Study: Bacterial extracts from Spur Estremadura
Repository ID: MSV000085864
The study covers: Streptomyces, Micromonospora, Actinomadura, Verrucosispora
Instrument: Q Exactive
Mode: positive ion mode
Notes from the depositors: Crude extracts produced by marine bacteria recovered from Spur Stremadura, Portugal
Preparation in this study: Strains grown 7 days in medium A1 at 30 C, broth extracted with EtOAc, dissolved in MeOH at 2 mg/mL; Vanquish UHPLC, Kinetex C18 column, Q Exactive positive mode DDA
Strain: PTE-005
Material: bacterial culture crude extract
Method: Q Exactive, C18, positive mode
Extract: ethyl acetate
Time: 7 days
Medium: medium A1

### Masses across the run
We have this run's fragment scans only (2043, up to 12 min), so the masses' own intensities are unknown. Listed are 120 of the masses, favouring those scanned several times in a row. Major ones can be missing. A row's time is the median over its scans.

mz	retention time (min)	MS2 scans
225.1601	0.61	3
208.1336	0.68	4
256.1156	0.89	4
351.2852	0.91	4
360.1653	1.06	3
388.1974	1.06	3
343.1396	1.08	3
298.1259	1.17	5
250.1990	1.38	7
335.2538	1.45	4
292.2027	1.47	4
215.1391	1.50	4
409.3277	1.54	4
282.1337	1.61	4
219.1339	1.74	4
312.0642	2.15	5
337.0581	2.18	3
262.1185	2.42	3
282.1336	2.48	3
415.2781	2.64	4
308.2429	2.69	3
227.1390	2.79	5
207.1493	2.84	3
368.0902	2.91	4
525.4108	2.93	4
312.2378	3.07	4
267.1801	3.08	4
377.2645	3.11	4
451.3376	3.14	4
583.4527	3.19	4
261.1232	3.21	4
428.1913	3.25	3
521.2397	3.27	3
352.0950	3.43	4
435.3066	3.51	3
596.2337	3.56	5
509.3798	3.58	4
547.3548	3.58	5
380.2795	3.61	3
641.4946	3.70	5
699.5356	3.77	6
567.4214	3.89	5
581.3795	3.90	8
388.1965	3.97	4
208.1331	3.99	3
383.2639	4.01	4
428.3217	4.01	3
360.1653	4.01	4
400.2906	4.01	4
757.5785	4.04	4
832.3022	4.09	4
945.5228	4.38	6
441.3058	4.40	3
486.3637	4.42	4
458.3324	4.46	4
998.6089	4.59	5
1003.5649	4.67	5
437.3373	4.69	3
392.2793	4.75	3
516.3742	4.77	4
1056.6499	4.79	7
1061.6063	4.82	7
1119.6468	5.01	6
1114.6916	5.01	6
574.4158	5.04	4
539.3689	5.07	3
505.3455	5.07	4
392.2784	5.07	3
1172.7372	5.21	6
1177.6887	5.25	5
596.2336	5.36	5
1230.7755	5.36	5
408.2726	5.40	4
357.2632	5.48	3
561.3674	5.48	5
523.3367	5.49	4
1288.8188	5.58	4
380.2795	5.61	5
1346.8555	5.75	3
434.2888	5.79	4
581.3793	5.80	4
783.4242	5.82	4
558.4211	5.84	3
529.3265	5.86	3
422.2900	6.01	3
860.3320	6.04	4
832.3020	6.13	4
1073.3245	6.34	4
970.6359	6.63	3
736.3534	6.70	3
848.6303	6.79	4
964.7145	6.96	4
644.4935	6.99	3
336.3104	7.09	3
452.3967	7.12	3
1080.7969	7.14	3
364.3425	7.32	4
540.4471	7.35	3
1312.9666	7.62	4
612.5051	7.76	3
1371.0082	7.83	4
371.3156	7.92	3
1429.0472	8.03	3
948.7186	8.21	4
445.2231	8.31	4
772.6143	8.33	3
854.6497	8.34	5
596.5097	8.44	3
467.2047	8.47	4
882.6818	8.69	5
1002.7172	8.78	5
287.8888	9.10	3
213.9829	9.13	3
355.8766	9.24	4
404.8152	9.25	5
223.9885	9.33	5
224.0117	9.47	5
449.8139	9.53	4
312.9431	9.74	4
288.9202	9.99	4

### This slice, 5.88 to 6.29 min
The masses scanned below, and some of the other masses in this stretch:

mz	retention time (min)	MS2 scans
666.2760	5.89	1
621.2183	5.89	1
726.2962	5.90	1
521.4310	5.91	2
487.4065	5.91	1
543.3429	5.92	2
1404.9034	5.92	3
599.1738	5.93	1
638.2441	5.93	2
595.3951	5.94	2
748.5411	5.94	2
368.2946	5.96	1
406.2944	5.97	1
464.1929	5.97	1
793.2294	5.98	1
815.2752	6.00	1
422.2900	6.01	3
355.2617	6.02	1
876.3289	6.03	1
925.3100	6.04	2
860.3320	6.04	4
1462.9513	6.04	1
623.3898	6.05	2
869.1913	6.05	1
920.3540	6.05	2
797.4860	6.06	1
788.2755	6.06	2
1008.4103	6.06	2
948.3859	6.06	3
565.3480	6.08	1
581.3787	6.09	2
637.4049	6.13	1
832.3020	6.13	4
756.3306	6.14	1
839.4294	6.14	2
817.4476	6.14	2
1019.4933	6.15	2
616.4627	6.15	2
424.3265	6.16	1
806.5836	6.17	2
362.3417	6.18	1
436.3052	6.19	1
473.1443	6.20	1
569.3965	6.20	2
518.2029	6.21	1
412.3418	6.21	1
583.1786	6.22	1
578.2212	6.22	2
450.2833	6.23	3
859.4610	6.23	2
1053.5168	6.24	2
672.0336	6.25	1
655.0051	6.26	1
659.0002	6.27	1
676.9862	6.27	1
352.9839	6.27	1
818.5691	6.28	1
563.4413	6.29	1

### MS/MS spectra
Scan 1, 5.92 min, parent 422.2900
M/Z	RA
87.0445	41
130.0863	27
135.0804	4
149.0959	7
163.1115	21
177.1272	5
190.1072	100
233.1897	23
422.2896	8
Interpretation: Ion formula probably C24H40NO5+.
Annotated peaks:
  87.0445 C4H7O2+
  130.0863 C6H12NO2+
  135.0804 C9H11O+
  149.0959 C10H13O+
  163.1115 C11H15O+
  177.1272 C12H17O+
  190.1072 C8H16NO4+
  233.1897 C16H25O+
  422.2896 C24H40NO5+ precursor

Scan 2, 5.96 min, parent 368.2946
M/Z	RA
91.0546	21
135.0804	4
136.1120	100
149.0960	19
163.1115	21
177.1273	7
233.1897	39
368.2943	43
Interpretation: Likely formula C25H37NO ([M+H]+, ion C25H38NO+).
Annotated peaks:
  91.0546 C7H7+
  135.0804 C9H11O+
  136.1120 C9H14N+
  149.0960 C10H13O+
  163.1115 C11H15O+
  177.1273 C12H17O+
  233.1897 C16H25O+
  368.2943 C25H38NO+ precursor

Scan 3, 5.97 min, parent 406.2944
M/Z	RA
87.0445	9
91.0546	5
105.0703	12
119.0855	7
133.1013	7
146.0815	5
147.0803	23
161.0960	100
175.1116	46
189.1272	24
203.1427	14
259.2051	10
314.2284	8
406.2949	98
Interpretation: Ion formula C24H40NO4+; adduct and structure open.
Annotated peaks:
  87.0445 C4H7O2+
  91.0546 C7H7+
  105.0703 C8H9+
  119.0855 C9H11+
  133.1013 C10H13+
  146.0815 C6H12NO3+
  147.0803 C10H11O+
  161.0960 C11H13O+
  175.1116 C12H15O+
  189.1272 C13H17O+
  203.1427 C14H19O+
  259.2051 C18H27O+
  406.2949 C24H40NO4+ precursor

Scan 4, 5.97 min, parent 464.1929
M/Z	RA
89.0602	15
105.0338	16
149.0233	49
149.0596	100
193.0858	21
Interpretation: Likely formula C23H26O9 ([M+NH4]+, ion C23H30NO9+). Likely class: Benzene and substituted derivatives.
Possible structures for C23H26O9 [M+NH4]+ (probability):
  O=C(OCCOCCOC(=O)c1ccccc1C(=O)OCCOCCO)c1ccccc1 (in silico): 0.23
  other: 0.77
Annotated peaks:
  89.0602 C4H9O2+
  105.0338 C7H5O+
  149.0233 C8H5O3+
  149.0596 C9H9O2+
  193.0858 C11H13O3+

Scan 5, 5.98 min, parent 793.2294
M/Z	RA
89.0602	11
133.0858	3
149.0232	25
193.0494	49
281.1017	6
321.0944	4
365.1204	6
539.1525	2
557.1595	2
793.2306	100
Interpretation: Likely formula C38H42O17 ([M+Na]+, ion C38H42NaO17+).
Annotated peaks:
  89.0602 C4H9O2+
  133.0858 C6H13O3+
  149.0232 C8H5O3+
  193.0494 C10H9O4+
  281.1017 C14H17O6+
  321.0944 C14H18NaO7+
  365.1204 C16H22NaO8+
  539.1525 C26H28NaO11+
  557.1595 C35H25O7+
  793.2306 C38H42NaO17+ precursor

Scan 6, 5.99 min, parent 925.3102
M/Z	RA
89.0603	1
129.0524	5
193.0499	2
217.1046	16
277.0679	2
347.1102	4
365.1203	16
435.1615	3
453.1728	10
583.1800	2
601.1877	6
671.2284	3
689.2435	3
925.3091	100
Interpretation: Likely formula C44H54O20 ([M+Na]+, ion C44H54NaO20+).
Possible structures for C44H54O20 [M+Na]+ (probability):
  O=C(OCCOCCO)c1ccccc1C(=O)OCCOCCOC(=O)c1ccccc1C(=O)OCCOCCOC(=O)c1ccccc1C(=O)OCCOCCOCCOCCO (in silico): 0.22
  other: 0.78
Annotated peaks:
  89.0603 C4H9O2+
  129.0524 C4H10NaO3+
  193.0499 C10H9O4+
  217.1046 C8H18NaO5+
  277.0679 C12H14NaO6+
  347.1102 C16H20NaO7+
  365.1203 C16H22NaO8+
  435.1615 C20H28NaO9+
  453.1728 C20H30NaO10+
  601.1877 C28H34NaO13+
  925.3091 C44H54NaO20+ precursor

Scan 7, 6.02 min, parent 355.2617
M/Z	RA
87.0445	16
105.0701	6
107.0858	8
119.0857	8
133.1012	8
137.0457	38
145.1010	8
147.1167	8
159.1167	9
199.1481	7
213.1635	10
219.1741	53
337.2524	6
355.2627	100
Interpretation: Likely formula C24H38O4 ([M+H-2H2O]+, ion C24H35O2+).
Possible structures for C24H38O4 [M+H-2H2O]+ (probability):
  Apocholic acid, CC(CCC(=O)O)C1CCC2=C3CCC4CC(O)CCC4(C)C3CC(O)C21C: 0.24
  CC(CCC(=O)O)C1CCC2C3C(O)CC4CCC=CC4(C)C3CC(O)C12C: 0.12
  other: 0.64
Annotated peaks:
  87.0445 C4H7O2+
  105.0701 C8H9+
  107.0858 C8H11+
  119.0857 C9H11+
  133.1012 C10H13+
  145.1010 C11H13+
  147.1167 C11H15+
  159.1167 C12H15+
  199.1481 C15H19+
  213.1635 C16H21+
  219.1741 C15H23O+
  337.2524 C24H33O+ loss of H2O
  355.2627 C24H35O2+ precursor

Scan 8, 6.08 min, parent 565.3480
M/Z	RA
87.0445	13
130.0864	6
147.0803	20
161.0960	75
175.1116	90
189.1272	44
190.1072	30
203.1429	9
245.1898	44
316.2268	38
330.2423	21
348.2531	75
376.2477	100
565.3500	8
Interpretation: Ranked ion formulas (unconfirmed): C30H49N2O8+, score 0.60. If C30H49N2O8+: assigned product ions: 376.2477 C22H34NO4+, 348.2531 C21H34NO3+, 330.2423 C21H32NO2+, 316.2268 C20H30NO2+, 245.1898 C17H25O+, 203.1429 C14H19O+, 190.1072 C8H16NO4+, 189.1272 C13H17O+, 175.1116 C12H15O+, 161.0960 C11H13O+, 147.0803 C10H11O+, 130.0864 C6H12NO2+, 87.0445 C4H7O2+.

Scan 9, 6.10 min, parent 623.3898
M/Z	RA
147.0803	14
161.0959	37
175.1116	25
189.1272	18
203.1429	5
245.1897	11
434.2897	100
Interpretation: Ranked ion formulas (unconfirmed): C33H55N2O9+, score 0.48.

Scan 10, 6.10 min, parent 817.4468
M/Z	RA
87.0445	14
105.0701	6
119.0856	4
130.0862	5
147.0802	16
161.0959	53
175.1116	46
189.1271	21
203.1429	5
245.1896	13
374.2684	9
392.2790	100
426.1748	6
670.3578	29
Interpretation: Low-mass fragments fit 105.0701 C8H9+, 87.0445 C4H7O2+.

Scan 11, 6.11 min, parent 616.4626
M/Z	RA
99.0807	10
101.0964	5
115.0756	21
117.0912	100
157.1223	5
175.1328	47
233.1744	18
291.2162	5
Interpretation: [M+NH4]+ of C30H62O11: PPG (10), CC(O)COC(C)COC(C)COC(C)COC(C)COC(C)COC(C)COC(C)COC(C)COC(C)CO, or an isomer much like it.
Possible structures for C30H62O11 [M+NH4]+ (probability):
  PPG (10), CC(O)COC(C)COC(C)COC(C)COC(C)COC(C)COC(C)COC(C)COC(C)COC(C)CO: 0.48
  CC(O)COC(C)COC(C)COC(C)COC(C)COCC(C)OCC(C)OCC(C)OCC(C)OCC(C)O: 0.10
  other: 0.42
Annotated peaks:
  99.0807 C6H11O+
  101.0964 C6H13O+
  115.0756 C6H11O2+
  117.0912 C6H13O2+
  157.1223 C9H17O2+
  175.1328 C9H19O3+
  233.1744 C12H25O4+
  291.2162 C15H31O5+

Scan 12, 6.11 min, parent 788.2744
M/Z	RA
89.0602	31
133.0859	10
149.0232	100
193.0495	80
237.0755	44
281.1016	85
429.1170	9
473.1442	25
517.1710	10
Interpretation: Elutes with scan 5, and the two masses fit one molecule, C38H42O17, as [M+Na]+ there and [M+NH4]+ here. The ion is then C38H46NO17+.
Annotated peaks:
  89.0602 C4H9O2+
  133.0859 C6H13O3+
  149.0232 C8H5O3+
  193.0495 C10H9O4+
  237.0755 C12H13O5+
  281.1016 C14H17O6+
  429.1170 C22H21O9+
  473.1442 C24H25O10+
  517.1710 C26H29O11+

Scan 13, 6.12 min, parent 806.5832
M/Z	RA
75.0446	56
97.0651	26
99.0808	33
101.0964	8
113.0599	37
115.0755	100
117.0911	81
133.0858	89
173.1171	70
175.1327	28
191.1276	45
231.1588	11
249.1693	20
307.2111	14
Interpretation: Likely formula C39H80O15 ([M+NH4]+, ion C39H84NO15+).
Annotated peaks:
  75.0446 C3H7O2+
  97.0651 C6H9O+
  99.0808 C6H11O+
  101.0964 C6H13O+
  113.0599 C6H9O2+
  115.0755 C6H11O2+
  117.0911 C6H13O2+
  133.0858 C6H13O3+
  173.1171 C9H17O3+
  175.1327 C9H19O3+
  191.1276 C9H19O4+
  231.1588 C12H23O4+
  249.1693 C12H25O5+
  307.2111 C15H31O6+

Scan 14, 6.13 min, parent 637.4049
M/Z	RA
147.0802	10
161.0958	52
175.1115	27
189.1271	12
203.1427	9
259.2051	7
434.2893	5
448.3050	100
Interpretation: Ranked ion formulas (unconfirmed): C34H57N2O9+, score 0.37; C32H62O10P+, score 0.09.

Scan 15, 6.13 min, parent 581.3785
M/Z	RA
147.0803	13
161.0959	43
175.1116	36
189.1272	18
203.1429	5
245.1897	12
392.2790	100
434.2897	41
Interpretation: Ranked ion formulas (unconfirmed): C31H53N2O8+, score 0.22.

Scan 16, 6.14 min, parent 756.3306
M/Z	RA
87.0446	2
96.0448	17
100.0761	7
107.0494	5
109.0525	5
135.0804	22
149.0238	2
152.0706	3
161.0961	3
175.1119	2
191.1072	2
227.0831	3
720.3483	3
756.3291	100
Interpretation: Ranked ion formulas (unconfirmed): C36H51N3NaO13+, score 0.57. The first would be C36H51N3O13 as [M+Na]+. If C36H51N3NaO13+: fragments: 191.1072 C12H15O2+, 175.1119 C12H15O+, 161.0961 C11H13O+, 152.0706 C8H10NO2+, 149.0238 C8H5O3+, 135.0804 C9H11O+, 107.0494 C7H7O+, 100.0761 C5H10NO+, 96.0448 C5H6NO+, 87.0446 C4H7O2+.

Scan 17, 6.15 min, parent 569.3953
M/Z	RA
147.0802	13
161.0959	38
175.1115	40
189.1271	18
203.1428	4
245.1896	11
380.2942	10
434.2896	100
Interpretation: Ranked ion formulas (unconfirmed): C34H53N2O5+, score 0.33. Low-mass fragments fit 161.0959 C11H13O+.

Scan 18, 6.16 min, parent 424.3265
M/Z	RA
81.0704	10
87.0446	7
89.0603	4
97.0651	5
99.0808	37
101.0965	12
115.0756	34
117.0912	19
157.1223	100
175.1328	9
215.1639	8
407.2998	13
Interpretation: Tentatively C=CCOCC(C)OCC(C)OCC(C)OCC(C)OCC(C)OCC(C)O (C21H42O7, [M+NH4]+).
Possible structures for C21H42O7 [M+NH4]+ (probability):
  C=CCOCC(C)OCC(C)OCC(C)OCC(C)OCC(C)OCC(C)O: 0.62
  other: 0.38
Annotated peaks:
  81.0704 C6H9+
  87.0446 C4H7O2+
  89.0603 C4H9O2+
  97.0651 C6H9O+
  99.0808 C6H11O+
  101.0965 C6H13O+
  115.0756 C6H11O2+
  117.0912 C6H13O2+
  157.1223 C9H17O2+
  175.1328 C9H19O3+
  215.1639 C12H23O3+
  407.2998 C21H43O7+ loss of NH3

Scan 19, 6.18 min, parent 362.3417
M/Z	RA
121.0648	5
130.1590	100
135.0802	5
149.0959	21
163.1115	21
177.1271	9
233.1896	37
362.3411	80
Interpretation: Likely formula C24H43NO ([M+H]+, ion C24H44NO+).
Annotated peaks:
  121.0648 C8H9O+
  130.1590 C8H20N+
  135.0802 C9H11O+
  149.0959 C10H13O+
  163.1115 C11H15O+
  177.1271 C12H17O+
  233.1896 C16H25O+
  362.3411 C24H44NO+ precursor

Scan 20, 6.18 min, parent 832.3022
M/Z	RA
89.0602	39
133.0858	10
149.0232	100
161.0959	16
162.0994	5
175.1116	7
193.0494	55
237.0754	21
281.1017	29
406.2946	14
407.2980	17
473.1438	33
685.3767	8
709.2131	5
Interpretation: Likely formula C40H46O18 ([M+NH4]+, ion C40H50NO18+).
Possible structures for C40H46O18 [M+NH4]+ (probability):
  O=C(OCCOCCO)c1ccc(C(=O)OCCOCCOC(=O)c2ccc(C(=O)OCCOCCOC(=O)c3ccc(C(=O)OCCOCCO)cc3)cc2)cc1: 0.10
  O=C(OCCOCCO)c1ccccc1C(=O)OCCOCCOC(=O)c1ccccc1C(=O)OCCOCCOC(=O)c1ccccc1C(=O)OCCOCCO (in silico): 0.06
  O=C(OCCOCCOCCO)c1ccccc1C(=O)OCCOC(=O)c1ccccc1C(=O)OCCOC(=O)c1ccccc1C(=O)OCCOCCOCCO (in silico): 0.03
  other: 0.81
Annotated peaks:
  89.0602 C4H9O2+
  133.0858 C6H13O3+
  149.0232 C8H5O3+
  161.0959 C11H13O+
  175.1116 C12H15O+
  193.0494 C10H9O4+
  237.0754 C12H13O5+
  281.1017 C14H17O6+
  406.2946 C24H40NO4+
  473.1438 C24H25O10+

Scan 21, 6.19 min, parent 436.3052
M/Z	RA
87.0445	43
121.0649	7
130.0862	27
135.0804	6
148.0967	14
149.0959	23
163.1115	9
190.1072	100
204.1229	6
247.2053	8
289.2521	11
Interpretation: Ion formula probably C25H42NO5+. A better scan would help confirm this.
Annotated peaks:
  87.0445 C4H7O2+
  121.0649 C8H9O+
  130.0862 C6H12NO2+
  135.0804 C9H11O+
  148.0967 C6H14NO3+
  149.0959 C10H13O+
  163.1115 C11H15O+
  190.1072 C8H16NO4+
  204.1229 C9H18NO4+
  247.2053 C17H27O+
  289.2521 C20H33O+

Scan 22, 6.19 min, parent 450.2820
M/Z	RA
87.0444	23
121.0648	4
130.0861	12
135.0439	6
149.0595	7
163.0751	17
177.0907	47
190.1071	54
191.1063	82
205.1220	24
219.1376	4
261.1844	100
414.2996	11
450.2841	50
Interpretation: Ranked ion formulas (unconfirmed): C23H41NNaO6+, score 0.09. Low-mass fragments fit 130.0861 C6H12NO2+, 87.0444 C4H7O2+.

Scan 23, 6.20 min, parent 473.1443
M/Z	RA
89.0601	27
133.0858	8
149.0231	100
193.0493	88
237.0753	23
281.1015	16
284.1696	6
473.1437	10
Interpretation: [M+H]+ of C24H24O10; a weak lead is O=C1OCCOCCOC(=O)c2ccccc2C(=O)OCCOCCOC(=O)c2ccccc21 or something close to it.
Possible structures for C24H24O10 [M+H]+ (probability):
  O=C1OCCOCCOC(=O)c2ccccc2C(=O)OCCOCCOC(=O)c2ccccc21: 0.26
  O=C1OCCOCCOC(=O)c2ccc(cc2)C(=O)OCCOCCOC(=O)c2ccc1cc2: 0.10
  other: 0.64
Annotated peaks:
  89.0601 C4H9O2+
  133.0858 C6H13O3+
  149.0231 C8H5O3+
  193.0493 C10H9O4+
  237.0753 C12H13O5+
  281.1015 C14H17O6+
  473.1437 C24H25O10+ precursor

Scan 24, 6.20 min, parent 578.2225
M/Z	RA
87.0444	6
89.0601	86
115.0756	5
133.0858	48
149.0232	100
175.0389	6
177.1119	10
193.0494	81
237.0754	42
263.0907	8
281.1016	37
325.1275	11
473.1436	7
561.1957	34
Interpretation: Likely formula C28H32O12 ([M+NH4]+, ion C28H36NO12+).
Annotated peaks:
  87.0444 C4H7O2+
  89.0601 C4H9O2+
  115.0756 C6H11O2+
  133.0858 C6H13O3+
  149.0232 C8H5O3+
  175.0389 C10H7O3+
  177.1119 C8H17O4+
  193.0494 C10H9O4+
  237.0754 C12H13O5+
  263.0907 C14H15O5+
  281.1016 C14H17O6+
  325.1275 C16H21O7+
  473.1436 C24H25O10+
  561.1957 C28H33O12+ loss of NH3

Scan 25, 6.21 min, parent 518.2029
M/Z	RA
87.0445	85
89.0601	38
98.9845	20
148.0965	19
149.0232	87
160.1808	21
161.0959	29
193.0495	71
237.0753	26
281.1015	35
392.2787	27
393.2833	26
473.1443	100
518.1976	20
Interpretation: Low-mass fragments fit 160.1808 C8H22N3+, 148.0965 C6H14NO3+, 89.0601 C4H9O2+, 87.0445 C4H7O2+.

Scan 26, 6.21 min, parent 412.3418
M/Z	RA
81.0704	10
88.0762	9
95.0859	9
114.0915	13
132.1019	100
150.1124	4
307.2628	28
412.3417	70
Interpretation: Ion formula C24H46NO4+; adduct and structure open.
Annotated peaks:
  81.0704 C6H9+
  88.0762 C4H10NO+
  95.0859 C7H11+
  114.0915 C6H12NO+
  132.1019 C6H14NO2+
  150.1124 C6H16NO3+
  307.2628 C20H35O2+
  412.3417 C24H46NO4+ precursor

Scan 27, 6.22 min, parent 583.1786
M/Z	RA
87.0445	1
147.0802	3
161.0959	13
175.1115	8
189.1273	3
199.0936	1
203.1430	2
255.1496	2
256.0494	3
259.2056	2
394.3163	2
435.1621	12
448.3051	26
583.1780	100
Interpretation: Comes out with scan 24, and the two masses fit one molecule, C28H32O12, as [M+NH4]+ there and [M+Na]+ here. So this ion is probably C28H32NaO12+.
Possible structures for C28H32O12 [M+Na]+ (probability):
  O=C1OCCOCCOCCOC(=O)c2ccccc2C(=O)OCCOCCOCCOC(=O)c2ccccc21: 0.10
  O=C1OCCOCCOCCOCCOC(=O)c2ccccc2C(=O)OCCOCCOC(=O)c2ccccc21 (in silico): 0.06
  other: 0.84
Annotated peaks:
  87.0445 C4H7O2+
  147.0802 C10H11O+
  161.0959 C11H13O+
  175.1115 C12H15O+
  189.1273 C13H17O+
  199.0936 C8H16NaO4+
  203.1430 C14H19O+
  256.0494 C16H9NaO2+•
  259.2056 C18H27O+
  435.1621 C20H28NaO9+
  583.1780 C28H32NaO12+ precursor

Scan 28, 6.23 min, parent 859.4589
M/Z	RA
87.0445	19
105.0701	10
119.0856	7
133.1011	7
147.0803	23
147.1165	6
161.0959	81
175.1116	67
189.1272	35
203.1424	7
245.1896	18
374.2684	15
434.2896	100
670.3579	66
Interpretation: Low-mass fragments fit 147.1165 C11H15+, 133.1011 C10H13+, 119.0856 C9H11+, 105.0701 C8H9+, 87.0445 C4H7O2+.

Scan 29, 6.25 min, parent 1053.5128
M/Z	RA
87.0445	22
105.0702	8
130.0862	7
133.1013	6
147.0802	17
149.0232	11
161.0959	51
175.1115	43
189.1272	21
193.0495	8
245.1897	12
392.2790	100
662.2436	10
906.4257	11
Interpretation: Low-mass fragments fit 133.1013 C10H13+, 130.0862 C6H12NO2+, 105.0702 C8H9+, 87.0445 C4H7O2+.

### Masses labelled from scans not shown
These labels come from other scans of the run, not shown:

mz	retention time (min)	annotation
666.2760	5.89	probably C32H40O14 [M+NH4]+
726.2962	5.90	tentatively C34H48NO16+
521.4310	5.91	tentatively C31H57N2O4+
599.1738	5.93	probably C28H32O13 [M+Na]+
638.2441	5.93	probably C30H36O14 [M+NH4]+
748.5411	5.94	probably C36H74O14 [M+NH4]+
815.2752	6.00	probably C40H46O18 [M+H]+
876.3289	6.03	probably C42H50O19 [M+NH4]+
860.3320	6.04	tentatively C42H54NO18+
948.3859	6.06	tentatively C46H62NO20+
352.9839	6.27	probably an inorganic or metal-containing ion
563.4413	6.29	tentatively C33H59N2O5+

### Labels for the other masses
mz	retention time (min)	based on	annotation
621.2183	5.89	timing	probably [M+H]+ of the molecule that gives 638.2441 (C30H36O14)
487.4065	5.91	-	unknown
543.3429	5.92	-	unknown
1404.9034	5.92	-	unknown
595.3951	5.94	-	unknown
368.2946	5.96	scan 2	probably C25H37NO [M+H]+
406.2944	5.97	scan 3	C24H40NO4+
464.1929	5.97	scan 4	probably C23H26O9 [M+NH4]+
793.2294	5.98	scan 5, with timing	probably [M+Na]+ of the molecule that gives 788.2755 (C38H42O17)
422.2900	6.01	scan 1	tentatively C24H40NO5+
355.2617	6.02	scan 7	probably C24H38O4 [M+H-2H2O]+
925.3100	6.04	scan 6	probably C44H54O20 [M+Na]+
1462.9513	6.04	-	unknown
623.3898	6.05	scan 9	unknown
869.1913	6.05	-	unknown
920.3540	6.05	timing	probably [M+NH4]+ of the molecule that gives 925.3100 (C44H54O20)
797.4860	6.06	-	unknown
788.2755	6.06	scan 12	probably C38H42O17 [M+NH4]+
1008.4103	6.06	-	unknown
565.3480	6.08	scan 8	unknown
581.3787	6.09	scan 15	unknown
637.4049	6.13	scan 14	unknown
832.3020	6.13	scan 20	probably C40H46O18 [M+NH4]+
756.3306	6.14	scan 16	unknown
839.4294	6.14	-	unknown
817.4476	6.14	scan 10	unknown
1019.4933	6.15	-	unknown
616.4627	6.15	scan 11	PPG (10) or an isomer, C30H62O11 [M+NH4]+, usually a lab contaminant
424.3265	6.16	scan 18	tentatively C=CCOCC(C)OCC(C)OCC(C)OCC(C)OCC(C)OCC(C)O, C21H42O7 [M+NH4]+, usually a lab contaminant
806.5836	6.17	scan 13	probably C39H80O15 [M+NH4]+
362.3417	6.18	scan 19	probably C24H43NO [M+H]+
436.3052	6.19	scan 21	tentatively C25H42NO5+
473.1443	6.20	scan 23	tentatively O=C1OCCOCCOC(=O)c2ccccc2C(=O)OCCOCCOC(=O)c2ccccc21 or an isomer, C24H24O10 [M+H]+, usually a lab contaminant
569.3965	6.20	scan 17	unknown
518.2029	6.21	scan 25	unknown
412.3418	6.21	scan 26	C24H46NO4+
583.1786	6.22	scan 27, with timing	probably [M+Na]+ of the molecule that gives 578.2212 (C28H32O12)
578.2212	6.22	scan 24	probably C28H32O12 [M+NH4]+
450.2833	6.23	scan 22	unknown
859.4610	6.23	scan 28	unknown
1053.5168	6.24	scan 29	unknown
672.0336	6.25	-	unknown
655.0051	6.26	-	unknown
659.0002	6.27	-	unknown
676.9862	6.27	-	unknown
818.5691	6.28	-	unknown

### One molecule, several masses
- At 5.93 min, 2 masses probably come from one molecule, C30H36O14: 638.2441 [M+NH4]+ and 621.2183 [M+H]+.
- At 6.04 min, 2 masses probably come from one molecule, C44H54O20: 925.3100 [M+Na]+ and 920.3540 [M+NH4]+.
- At 6.06 min, 2 masses probably come from one molecule, C38H42O17: 788.2755 [M+NH4]+ and 793.2294 [M+Na]+.
- At 6.22 min, 2 masses probably come from one molecule, C28H32O12: 578.2212 [M+NH4]+ and 583.1786 [M+Na]+.